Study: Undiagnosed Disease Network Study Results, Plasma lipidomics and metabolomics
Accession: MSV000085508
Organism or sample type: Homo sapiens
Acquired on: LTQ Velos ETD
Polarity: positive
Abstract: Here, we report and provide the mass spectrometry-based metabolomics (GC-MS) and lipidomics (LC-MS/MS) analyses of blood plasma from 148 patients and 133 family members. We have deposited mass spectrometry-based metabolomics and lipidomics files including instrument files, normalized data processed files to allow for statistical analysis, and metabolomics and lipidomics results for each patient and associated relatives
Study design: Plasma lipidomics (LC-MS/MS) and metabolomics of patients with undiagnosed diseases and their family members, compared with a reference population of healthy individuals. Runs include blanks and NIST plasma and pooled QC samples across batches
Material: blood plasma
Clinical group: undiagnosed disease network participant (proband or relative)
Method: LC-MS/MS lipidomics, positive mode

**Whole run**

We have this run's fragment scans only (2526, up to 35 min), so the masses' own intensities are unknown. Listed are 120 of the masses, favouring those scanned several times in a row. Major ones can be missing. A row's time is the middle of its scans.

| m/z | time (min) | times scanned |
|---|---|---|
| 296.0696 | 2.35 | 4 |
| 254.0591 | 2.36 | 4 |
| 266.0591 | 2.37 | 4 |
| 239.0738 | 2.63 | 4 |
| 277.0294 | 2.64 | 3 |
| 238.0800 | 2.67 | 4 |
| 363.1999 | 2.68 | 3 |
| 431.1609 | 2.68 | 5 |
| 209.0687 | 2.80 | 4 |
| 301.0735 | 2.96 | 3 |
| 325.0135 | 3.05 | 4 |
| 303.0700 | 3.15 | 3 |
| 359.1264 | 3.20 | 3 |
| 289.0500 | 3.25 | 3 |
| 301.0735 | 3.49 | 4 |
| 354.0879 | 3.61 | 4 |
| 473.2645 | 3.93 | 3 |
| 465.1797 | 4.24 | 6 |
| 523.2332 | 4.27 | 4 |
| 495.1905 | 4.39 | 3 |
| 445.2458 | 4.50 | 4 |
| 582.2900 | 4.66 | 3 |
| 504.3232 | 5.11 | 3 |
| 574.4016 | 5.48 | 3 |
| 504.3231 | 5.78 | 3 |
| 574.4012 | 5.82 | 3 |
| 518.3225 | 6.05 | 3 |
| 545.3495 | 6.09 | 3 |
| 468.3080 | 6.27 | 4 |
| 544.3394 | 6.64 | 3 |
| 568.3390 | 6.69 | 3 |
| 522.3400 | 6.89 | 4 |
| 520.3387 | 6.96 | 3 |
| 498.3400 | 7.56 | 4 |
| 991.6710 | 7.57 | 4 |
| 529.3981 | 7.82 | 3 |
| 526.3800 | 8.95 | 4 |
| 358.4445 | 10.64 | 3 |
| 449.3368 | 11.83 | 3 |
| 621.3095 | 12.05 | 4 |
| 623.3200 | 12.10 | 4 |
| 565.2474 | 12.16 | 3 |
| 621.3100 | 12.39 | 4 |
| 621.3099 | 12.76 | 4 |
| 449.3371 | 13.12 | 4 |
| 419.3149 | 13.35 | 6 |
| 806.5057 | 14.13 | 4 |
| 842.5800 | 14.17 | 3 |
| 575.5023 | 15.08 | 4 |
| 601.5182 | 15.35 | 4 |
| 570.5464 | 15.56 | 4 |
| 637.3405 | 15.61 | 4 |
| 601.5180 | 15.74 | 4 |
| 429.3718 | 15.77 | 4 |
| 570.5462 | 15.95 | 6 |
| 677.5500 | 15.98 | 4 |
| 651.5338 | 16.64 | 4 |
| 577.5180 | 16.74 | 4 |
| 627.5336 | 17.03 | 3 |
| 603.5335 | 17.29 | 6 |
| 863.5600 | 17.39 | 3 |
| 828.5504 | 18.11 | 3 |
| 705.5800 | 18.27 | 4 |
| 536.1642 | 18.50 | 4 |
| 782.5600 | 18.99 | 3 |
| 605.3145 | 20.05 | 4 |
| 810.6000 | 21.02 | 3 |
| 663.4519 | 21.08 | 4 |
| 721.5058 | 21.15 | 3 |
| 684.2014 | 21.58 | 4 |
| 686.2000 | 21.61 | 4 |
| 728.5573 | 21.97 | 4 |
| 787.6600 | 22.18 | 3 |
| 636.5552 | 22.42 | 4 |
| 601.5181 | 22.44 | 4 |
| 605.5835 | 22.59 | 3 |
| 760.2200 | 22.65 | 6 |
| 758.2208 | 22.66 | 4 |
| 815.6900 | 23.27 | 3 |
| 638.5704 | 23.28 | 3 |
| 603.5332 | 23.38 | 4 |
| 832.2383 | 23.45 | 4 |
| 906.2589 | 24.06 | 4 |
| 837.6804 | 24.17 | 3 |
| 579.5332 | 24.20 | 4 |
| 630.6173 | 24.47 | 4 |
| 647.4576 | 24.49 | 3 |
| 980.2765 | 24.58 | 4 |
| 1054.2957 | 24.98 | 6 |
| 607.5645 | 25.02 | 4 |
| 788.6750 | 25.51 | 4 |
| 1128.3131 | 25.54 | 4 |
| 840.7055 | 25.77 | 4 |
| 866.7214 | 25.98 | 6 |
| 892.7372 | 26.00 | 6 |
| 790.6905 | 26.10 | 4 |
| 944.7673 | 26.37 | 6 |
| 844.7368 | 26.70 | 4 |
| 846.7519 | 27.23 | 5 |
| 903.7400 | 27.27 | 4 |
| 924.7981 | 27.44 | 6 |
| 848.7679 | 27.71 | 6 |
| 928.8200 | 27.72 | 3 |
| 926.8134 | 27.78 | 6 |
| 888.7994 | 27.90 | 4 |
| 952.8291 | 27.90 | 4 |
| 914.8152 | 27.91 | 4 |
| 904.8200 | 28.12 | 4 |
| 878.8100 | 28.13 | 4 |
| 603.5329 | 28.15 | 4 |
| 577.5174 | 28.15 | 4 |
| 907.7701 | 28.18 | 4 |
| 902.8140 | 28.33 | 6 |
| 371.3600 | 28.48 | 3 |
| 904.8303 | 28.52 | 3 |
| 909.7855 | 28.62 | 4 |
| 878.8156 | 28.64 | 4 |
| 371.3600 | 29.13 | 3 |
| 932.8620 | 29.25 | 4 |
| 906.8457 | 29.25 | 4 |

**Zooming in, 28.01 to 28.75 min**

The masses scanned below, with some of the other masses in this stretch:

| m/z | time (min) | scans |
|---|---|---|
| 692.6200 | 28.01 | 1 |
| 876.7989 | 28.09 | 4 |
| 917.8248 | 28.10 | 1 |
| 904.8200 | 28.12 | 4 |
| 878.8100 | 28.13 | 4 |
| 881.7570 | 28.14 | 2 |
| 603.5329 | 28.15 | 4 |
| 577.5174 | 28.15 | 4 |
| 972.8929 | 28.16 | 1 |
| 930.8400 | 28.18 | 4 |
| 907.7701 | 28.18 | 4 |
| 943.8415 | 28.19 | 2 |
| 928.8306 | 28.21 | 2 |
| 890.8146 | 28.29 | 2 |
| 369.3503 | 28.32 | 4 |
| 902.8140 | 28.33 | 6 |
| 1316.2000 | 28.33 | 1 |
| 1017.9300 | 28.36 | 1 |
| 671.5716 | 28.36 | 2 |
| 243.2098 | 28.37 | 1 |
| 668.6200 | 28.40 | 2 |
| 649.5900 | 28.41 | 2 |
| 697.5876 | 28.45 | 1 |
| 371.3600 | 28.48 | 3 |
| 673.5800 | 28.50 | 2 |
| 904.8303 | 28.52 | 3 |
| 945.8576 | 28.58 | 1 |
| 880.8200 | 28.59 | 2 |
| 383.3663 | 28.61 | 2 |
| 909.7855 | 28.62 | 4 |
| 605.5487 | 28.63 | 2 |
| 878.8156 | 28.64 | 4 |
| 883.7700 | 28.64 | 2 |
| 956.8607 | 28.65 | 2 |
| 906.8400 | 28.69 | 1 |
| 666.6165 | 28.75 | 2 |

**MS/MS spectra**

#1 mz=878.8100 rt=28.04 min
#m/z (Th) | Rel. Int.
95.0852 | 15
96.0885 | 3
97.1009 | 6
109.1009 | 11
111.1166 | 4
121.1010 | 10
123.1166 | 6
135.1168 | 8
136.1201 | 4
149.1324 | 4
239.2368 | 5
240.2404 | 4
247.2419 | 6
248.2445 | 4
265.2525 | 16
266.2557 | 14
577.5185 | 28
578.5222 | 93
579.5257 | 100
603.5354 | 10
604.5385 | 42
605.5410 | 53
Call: Ion formula probably C55H106NO6+. The selected precursor is its M+2 isotope peak.

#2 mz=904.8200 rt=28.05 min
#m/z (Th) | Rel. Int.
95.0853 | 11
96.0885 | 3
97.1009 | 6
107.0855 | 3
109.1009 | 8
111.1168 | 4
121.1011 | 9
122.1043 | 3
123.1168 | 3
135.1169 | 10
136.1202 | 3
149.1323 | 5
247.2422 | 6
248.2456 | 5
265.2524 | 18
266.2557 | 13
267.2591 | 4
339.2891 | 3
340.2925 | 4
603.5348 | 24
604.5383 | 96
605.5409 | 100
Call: Ion formula probably C57H108NO6+. The selected precursor is its M+2 isotope peak.

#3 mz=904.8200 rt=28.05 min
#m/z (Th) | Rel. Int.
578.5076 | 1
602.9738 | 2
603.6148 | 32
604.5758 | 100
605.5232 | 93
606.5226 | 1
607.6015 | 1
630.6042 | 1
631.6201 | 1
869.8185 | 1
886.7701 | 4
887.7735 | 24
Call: Ion formula probably C57H108NO6+. The selected precursor is its M+2 isotope peak.

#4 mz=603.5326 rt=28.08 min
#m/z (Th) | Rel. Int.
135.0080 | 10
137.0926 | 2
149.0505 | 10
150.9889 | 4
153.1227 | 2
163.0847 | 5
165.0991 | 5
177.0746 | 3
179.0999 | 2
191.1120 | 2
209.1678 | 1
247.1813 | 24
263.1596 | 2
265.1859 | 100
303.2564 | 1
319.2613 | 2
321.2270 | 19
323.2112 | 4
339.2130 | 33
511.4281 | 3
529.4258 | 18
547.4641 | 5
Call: Ion formula probably C39H71O4+. A better scan would help confirm this. Much of the strong signal is not assigned to this ion.

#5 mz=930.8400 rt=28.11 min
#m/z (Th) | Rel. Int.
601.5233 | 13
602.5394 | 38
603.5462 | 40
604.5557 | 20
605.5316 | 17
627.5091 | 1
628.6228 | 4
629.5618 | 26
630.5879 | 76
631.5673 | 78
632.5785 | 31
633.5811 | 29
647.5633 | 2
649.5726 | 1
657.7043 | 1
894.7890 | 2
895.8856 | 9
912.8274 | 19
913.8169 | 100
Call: Ion formula probably C59H110NO6+. The selected precursor is its M+2 isotope peak.

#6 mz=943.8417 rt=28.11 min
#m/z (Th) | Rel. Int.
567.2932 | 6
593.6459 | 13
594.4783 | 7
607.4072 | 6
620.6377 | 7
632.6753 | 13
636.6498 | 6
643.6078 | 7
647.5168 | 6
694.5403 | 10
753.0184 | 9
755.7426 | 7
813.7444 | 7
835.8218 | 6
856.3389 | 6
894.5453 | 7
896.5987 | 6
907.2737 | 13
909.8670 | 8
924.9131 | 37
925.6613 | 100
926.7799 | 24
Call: Ion formula probably C59H111N2O6+. This ion alone may not settle the call. Much of the strong signal is not assigned to this ion.

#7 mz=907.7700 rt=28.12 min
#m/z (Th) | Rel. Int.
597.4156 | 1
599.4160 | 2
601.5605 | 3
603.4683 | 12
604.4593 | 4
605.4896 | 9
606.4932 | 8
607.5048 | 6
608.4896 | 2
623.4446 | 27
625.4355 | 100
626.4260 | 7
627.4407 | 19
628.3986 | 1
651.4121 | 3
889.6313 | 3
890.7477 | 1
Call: Ion formula C57H104NaO6+; adduct and structure open. A better scan would help confirm this. Much of the strong signal is not assigned to this ion.

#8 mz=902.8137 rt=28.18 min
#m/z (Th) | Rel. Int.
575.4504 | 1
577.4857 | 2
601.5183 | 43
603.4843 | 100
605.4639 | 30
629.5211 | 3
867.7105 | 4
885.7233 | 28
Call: Ion formula C57H108NO6+; adduct and structure open. A better scan would help confirm this.
Fragment ions:
  m/z 603.4843 C37H65NO5+•
  m/z 601.5183 C39H69O4+

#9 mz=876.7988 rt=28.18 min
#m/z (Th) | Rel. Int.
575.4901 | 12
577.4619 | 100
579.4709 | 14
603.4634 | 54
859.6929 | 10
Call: Ion formula probably C55H106NO6+. A better scan would help confirm this. Much of the strong signal is not assigned to this ion.

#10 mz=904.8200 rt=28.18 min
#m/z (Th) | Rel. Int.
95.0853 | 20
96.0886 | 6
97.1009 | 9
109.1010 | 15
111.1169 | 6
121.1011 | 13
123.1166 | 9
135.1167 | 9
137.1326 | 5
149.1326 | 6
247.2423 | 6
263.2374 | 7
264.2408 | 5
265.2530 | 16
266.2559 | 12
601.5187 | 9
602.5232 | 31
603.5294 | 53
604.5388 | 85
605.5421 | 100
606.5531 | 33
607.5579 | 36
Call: Ion formula C57H108NO6+; adduct and structure open. The selected precursor is its M+2 isotope peak.

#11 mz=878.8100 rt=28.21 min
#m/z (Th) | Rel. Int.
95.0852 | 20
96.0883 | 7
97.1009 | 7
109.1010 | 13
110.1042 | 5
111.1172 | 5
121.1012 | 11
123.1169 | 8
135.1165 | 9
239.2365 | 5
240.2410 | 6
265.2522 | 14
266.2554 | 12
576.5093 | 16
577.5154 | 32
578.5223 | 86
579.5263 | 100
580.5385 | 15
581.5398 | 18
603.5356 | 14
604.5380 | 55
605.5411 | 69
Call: Ion formula probably C55H106NO6+. The selected precursor is its M+2 isotope peak.

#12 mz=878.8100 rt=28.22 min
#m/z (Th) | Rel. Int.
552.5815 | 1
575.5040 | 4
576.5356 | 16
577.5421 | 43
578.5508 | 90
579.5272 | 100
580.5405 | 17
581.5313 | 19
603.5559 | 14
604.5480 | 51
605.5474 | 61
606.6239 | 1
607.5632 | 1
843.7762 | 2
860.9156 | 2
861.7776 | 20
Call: Ion formula probably C55H106NO6+. The selected precursor is its M+2 isotope peak.

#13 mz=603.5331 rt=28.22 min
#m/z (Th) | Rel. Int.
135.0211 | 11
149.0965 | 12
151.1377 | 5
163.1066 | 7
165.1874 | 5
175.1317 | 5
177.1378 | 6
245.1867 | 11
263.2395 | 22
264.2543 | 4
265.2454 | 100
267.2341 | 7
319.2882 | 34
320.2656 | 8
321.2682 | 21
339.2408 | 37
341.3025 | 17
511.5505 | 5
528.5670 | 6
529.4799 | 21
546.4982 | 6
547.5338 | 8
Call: Ion formula probably C39H71O4+. Much of the strong signal is not assigned to this ion.

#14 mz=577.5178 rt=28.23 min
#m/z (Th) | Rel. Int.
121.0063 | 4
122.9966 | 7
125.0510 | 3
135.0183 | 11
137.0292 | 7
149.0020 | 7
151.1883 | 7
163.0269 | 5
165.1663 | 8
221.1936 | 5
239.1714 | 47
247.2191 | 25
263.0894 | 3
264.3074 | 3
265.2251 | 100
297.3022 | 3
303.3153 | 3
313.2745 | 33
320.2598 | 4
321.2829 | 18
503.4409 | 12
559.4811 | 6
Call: Ion formula probably C37H69O4+. Much of the strong signal is not assigned to this ion.

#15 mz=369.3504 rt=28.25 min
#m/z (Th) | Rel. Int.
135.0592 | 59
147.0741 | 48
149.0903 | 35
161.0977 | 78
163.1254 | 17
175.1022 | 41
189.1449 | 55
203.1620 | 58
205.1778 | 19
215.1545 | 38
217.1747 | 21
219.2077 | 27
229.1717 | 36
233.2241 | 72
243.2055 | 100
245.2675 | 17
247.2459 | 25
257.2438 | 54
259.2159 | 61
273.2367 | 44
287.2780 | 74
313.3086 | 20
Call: Ion formula probably C27H45+. A better scan would help confirm this. Much of the strong signal is not assigned to this ion.

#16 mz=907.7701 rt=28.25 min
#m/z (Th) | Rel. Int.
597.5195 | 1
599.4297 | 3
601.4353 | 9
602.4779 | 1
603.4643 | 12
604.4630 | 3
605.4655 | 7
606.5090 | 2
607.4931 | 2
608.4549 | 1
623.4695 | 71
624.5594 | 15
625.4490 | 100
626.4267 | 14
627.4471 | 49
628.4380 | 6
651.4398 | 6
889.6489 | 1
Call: Ion formula C57H104NaO6+; adduct and structure open. A better scan would help confirm this.

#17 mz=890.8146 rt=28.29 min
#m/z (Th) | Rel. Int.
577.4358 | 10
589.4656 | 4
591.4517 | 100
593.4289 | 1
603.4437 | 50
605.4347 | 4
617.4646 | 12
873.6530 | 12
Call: Ion formula C56H108NO6+; adduct and structure open. A better scan would help confirm this. Much of the strong signal is not assigned to this ion.

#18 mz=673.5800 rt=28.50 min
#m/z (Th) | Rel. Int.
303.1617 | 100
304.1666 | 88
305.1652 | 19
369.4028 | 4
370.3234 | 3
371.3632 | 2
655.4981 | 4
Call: Ion formula probably C45H76NaO2+. The selected precursor is its M+2 isotope peak.

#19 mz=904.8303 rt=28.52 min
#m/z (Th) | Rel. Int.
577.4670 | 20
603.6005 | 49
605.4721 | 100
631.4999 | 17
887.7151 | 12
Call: Ion formula probably C57H110NO6+. Much of the strong signal is not assigned to this ion.

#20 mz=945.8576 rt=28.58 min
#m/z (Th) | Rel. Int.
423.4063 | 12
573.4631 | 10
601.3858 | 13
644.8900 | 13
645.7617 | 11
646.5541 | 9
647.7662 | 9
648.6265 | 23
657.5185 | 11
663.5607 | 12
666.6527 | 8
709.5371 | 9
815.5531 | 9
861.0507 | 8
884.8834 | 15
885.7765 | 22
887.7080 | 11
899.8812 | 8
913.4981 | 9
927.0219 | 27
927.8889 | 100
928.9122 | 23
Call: Ion formula probably C59H113N2O6+. This ion alone may not settle the call. Much of the strong signal is not assigned to this ion.

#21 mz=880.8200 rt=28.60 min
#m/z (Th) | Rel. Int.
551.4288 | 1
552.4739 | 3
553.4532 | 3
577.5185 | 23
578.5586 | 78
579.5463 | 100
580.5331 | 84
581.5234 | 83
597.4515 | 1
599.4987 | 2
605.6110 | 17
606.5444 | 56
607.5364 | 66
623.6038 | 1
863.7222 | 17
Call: Ion formula probably C55H108NO6+. The selected precursor is its M+2 isotope peak.

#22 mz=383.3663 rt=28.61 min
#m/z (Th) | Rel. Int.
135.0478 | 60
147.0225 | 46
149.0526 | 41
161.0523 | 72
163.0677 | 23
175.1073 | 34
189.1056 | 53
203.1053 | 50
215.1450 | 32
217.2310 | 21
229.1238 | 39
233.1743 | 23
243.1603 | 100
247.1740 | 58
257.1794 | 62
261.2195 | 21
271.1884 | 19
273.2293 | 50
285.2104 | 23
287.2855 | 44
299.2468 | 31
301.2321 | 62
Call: Ion formula C28H47+; adduct and structure open. A better scan would help confirm this. Much of the strong signal is not assigned to this ion.

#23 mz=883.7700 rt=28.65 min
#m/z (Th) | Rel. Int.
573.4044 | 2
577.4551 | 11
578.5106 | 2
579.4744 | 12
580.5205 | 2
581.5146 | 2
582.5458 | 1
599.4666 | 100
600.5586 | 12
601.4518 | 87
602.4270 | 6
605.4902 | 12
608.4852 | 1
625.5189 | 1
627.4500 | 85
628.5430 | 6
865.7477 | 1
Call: Ion formula C55H104NaO6+; adduct and structure open. A better scan would help confirm this. Much of the strong signal is not assigned to this ion.

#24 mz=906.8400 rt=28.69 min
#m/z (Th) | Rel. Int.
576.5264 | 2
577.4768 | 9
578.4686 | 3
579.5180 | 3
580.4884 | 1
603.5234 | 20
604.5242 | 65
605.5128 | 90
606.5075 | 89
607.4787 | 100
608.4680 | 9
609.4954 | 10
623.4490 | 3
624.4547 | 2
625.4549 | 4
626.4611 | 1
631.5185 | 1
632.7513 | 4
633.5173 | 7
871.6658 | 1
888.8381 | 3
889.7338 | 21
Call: Ion formula probably C57H110NO6+. The selected precursor is its M+2 isotope peak.

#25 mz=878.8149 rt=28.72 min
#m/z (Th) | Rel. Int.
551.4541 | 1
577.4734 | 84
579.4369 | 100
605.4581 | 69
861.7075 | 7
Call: Ion formula probably C55H108NO6+. Much of the strong signal is not assigned to this ion.

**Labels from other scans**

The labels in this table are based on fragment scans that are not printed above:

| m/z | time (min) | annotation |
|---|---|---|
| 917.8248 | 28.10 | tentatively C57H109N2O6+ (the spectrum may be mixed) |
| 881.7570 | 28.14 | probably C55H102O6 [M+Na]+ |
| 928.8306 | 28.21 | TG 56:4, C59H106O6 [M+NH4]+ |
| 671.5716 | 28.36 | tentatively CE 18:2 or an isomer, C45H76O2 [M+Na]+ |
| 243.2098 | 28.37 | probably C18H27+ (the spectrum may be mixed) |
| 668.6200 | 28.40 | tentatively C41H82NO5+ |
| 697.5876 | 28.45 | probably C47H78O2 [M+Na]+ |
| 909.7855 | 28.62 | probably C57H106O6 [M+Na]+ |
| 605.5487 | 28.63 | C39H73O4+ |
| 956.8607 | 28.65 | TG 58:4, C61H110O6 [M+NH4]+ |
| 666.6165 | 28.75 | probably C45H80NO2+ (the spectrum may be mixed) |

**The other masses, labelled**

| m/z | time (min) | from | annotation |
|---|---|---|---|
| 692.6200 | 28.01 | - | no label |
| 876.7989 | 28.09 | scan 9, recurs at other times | tentatively C55H106NO6+ (the spectrum may be mixed) (perhaps background, or a peak's tail) |
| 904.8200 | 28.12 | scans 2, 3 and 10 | perhaps an isotope peak of C57H108NO6+ |
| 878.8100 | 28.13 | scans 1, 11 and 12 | perhaps an isotope peak of C55H106NO6+ |
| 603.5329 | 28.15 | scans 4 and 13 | tentatively C39H71O4+ (the spectrum may be mixed) |
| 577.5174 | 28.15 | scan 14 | tentatively C37H69O4+ (the spectrum may be mixed) |
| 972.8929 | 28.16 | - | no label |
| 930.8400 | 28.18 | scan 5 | perhaps an isotope peak of C59H110NO6+ |
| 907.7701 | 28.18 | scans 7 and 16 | probably C57H104NaO6+ (the spectrum may be mixed) |
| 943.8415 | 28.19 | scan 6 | tentatively C59H111N2O6+ (the spectrum may be mixed) |
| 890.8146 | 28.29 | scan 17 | probably C56H108NO6+ (the spectrum may be mixed) |
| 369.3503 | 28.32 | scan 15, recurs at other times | tentatively C27H45+ (the spectrum may be mixed) (perhaps background, or a peak's tail) |
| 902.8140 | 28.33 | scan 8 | probably C57H108NO6+ |
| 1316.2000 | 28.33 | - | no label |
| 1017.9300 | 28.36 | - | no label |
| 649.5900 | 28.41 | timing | probably [M+H]+ of the molecule that gives 671.5716 (tentatively CE 18:2 or an isomer) |
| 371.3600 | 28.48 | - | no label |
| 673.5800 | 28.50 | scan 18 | perhaps an isotope peak of C45H76NaO2+ |
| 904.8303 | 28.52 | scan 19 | tentatively C57H110NO6+ (the spectrum may be mixed) |
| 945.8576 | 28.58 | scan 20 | tentatively C59H113N2O6+ (the spectrum may be mixed) |
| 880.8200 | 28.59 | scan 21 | perhaps an isotope peak of C55H108NO6+ |
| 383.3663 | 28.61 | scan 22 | probably C28H47+ (the spectrum may be mixed) |
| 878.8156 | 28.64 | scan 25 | tentatively C55H108NO6+ (the spectrum may be mixed) |
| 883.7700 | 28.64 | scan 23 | probably C55H104NaO6+ (the spectrum may be mixed) |
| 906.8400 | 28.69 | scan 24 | perhaps an isotope peak of C57H110NO6+ |

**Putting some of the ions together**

- At 28.36 min, 2 masses probably come from one molecule, tentatively CE 18:2 or an isomer (C45H76O2): 671.5716 [M+Na]+ and 649.5900 [M+H]+.